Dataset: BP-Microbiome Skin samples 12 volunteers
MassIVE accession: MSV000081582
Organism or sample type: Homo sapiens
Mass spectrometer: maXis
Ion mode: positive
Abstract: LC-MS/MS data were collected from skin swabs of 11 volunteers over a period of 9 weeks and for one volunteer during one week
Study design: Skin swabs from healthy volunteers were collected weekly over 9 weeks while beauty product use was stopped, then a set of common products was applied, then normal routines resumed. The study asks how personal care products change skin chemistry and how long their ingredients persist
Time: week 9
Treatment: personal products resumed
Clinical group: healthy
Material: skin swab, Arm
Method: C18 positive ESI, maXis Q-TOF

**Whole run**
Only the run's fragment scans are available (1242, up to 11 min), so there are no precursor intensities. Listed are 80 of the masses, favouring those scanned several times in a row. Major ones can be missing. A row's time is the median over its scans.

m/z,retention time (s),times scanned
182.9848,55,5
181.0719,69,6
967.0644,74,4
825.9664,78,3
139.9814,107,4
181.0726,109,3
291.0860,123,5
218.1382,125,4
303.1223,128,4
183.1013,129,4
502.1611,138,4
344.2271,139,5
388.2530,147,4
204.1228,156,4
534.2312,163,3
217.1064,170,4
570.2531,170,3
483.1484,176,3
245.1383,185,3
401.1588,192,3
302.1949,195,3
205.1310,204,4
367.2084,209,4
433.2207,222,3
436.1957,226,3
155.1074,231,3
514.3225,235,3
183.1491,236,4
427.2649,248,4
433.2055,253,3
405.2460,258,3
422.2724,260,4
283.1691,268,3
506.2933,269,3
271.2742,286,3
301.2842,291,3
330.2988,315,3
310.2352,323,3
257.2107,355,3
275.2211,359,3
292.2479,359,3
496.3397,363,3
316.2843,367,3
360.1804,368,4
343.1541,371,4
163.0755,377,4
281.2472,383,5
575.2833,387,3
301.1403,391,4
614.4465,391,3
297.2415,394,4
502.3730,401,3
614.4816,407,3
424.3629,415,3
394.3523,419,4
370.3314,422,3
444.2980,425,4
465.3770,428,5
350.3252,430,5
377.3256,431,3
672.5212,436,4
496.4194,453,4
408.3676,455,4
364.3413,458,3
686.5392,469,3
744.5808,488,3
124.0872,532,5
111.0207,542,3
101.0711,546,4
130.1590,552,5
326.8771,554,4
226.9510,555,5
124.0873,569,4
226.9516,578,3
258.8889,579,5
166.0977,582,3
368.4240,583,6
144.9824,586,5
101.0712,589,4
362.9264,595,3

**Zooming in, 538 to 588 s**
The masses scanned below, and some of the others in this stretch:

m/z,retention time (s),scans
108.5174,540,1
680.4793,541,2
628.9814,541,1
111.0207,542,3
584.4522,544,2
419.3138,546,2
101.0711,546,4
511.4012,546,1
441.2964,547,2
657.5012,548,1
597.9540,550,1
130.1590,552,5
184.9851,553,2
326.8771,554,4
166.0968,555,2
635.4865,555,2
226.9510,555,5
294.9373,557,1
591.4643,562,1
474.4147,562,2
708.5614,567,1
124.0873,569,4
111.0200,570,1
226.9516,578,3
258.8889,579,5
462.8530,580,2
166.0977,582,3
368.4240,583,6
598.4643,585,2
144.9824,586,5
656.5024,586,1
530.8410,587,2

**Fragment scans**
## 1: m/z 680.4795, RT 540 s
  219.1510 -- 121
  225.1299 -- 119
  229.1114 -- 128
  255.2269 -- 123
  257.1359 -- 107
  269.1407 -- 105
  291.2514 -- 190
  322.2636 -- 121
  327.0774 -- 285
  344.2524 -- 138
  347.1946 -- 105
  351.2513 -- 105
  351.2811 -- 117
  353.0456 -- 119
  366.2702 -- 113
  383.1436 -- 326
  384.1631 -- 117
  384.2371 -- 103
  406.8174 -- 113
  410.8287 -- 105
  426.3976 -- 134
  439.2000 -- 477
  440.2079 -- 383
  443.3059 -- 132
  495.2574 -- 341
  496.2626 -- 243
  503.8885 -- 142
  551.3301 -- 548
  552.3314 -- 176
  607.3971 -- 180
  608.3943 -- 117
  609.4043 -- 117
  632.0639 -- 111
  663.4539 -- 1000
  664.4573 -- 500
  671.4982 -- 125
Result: Neutral losses: NH3 to 663.4539. Peaks explained: 663.4539 C42H64O4P+, 609.4043 C38H58O4P+, 551.3301 C34H48O4P+, 496.2626 C29H39NO4P+, 439.2000 C26H32O4P+, 383.1436 C22H24O4P+. Tentative composition C42H67NO4P+. Estimated probability 0.57.

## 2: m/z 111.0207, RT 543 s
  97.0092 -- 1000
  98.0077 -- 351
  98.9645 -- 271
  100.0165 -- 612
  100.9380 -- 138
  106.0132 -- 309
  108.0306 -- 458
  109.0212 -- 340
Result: Tentative composition C2H8O3P+. This scan alone may not settle the call. Some main peaks are unassigned, so the spectrum may be mixed.

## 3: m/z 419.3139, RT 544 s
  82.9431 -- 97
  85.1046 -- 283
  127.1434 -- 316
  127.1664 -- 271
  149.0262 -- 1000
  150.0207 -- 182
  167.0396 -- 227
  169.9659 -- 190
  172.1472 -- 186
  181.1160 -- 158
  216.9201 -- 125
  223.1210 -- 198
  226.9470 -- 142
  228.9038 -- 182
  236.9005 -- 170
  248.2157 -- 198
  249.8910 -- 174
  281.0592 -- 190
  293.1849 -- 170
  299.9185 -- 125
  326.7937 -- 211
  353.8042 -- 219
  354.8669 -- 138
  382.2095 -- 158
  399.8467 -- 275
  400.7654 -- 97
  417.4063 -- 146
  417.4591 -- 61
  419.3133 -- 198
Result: Ion formula C26H43O4+; adduct and structure open. This scan alone may not settle the call. Some main peaks are unassigned, so the spectrum may be mixed.

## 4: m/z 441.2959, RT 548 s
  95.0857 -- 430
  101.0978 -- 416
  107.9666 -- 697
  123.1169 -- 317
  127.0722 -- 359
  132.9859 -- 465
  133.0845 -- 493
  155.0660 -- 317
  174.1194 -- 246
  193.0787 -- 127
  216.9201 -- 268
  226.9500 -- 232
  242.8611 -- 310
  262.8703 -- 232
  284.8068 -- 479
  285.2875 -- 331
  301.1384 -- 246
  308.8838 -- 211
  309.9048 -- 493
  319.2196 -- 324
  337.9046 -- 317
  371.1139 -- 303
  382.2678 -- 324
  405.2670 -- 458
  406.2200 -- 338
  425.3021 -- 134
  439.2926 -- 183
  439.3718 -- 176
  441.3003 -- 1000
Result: Tentative composition C26H42NaO4+. Another ion of the same compound would help confirm this. Some main peaks are unassigned, so the spectrum may be mixed.

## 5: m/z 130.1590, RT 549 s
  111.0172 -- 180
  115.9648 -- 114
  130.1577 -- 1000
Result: Tentative composition C8H20N+. This scan alone may not settle the call.

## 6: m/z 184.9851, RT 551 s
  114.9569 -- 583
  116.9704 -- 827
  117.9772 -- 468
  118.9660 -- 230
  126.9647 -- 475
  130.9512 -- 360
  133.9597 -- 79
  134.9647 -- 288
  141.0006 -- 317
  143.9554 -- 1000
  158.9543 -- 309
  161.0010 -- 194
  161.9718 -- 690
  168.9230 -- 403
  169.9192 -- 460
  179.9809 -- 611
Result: Reads as inorganic or metal-containing ion. This scan alone may not settle the call. Estimated probability 0.78.

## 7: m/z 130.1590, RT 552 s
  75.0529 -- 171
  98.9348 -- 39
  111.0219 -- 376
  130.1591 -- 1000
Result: Tentative composition C8H20N+.

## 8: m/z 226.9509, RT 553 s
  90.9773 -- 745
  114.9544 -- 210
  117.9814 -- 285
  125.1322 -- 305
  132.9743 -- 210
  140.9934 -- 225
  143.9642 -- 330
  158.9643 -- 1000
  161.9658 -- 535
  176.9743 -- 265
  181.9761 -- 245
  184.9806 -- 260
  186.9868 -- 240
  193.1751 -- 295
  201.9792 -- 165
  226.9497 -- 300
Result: Reads as salt cluster ion. This scan alone may not settle the call. Estimated probability 0.76.

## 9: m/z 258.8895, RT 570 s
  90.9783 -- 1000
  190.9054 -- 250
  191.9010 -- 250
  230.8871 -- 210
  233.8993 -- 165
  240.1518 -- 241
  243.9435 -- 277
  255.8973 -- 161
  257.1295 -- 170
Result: Reads as inorganic or metal-containing ion. This scan alone may not settle the call. Estimated probability 0.78.

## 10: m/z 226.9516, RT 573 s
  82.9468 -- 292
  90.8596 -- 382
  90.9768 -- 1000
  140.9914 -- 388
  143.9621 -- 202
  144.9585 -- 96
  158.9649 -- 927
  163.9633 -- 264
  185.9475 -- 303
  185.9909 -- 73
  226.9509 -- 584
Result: Reads as salt cluster ion. This scan alone may not settle the call. Estimated probability 0.95.

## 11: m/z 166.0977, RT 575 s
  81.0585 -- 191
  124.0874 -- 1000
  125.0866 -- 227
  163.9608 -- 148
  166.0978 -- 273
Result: Neutral losses: C2H2O to 124.0874. Ion formula C8H12N3O+; adduct and structure open. This scan alone may not settle the call. Estimated probability 0.96.

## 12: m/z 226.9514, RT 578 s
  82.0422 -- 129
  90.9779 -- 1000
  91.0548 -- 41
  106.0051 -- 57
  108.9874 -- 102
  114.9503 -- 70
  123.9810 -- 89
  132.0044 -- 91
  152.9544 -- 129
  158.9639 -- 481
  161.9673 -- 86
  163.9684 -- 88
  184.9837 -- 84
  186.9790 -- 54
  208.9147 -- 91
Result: Reads as salt cluster ion. Estimated probability 0.80.

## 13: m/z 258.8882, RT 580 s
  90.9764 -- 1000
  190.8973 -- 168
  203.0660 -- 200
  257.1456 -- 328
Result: Reads as inorganic or metal-containing ion. This scan alone may not settle the call. Estimated probability 0.78.

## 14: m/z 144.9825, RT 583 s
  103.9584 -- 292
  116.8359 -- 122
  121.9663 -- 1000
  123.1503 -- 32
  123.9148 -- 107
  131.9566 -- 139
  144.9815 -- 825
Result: Reads as inorganic or metal-containing ion. Estimated probability 0.80.

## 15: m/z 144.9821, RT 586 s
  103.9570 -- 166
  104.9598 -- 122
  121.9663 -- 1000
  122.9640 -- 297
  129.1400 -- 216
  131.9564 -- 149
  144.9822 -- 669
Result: Reads as inorganic or metal-containing ion. Estimated probability 0.80.

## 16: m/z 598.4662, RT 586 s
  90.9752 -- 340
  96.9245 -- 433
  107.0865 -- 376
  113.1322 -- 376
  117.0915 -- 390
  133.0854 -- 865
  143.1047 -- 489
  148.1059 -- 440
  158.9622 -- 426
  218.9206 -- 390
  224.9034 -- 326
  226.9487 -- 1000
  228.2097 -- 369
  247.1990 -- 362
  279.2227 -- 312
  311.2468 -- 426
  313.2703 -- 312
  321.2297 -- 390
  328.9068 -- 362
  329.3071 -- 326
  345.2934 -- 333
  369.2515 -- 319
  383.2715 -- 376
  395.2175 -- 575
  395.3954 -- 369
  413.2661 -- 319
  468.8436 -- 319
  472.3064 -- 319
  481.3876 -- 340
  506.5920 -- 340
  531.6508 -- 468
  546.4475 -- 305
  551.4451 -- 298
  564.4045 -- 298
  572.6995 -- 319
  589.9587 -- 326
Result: Low-mass fragments fit 113.1322 C8H17+, 107.0865 C8H11+. No formula scored well. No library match.

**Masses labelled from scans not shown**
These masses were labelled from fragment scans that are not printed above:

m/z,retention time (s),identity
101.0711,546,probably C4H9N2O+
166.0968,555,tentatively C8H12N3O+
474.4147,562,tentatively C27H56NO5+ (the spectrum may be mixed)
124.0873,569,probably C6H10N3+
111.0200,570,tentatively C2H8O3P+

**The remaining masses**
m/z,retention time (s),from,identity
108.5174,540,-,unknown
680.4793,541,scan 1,tentatively C42H67NO4P+
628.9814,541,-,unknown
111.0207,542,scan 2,tentatively C2H8O3P+ (the spectrum may be mixed)
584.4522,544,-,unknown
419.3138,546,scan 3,probably C26H43O4+ (the spectrum may be mixed)
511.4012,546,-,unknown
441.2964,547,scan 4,tentatively C26H42NaO4+ (the spectrum may be mixed)
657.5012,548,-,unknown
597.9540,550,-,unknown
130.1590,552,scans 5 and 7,tentatively C8H20N+
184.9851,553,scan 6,probably an inorganic or metal-containing ion
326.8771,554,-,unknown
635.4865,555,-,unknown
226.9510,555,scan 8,probably a salt cluster ion
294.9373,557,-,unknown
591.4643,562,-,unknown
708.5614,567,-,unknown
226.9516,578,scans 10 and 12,probably a salt cluster ion
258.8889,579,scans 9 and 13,probably an inorganic or metal-containing ion
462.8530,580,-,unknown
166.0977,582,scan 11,probably C8H12N3O+
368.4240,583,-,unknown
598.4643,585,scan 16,unknown
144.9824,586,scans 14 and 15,probably an inorganic or metal-containing ion
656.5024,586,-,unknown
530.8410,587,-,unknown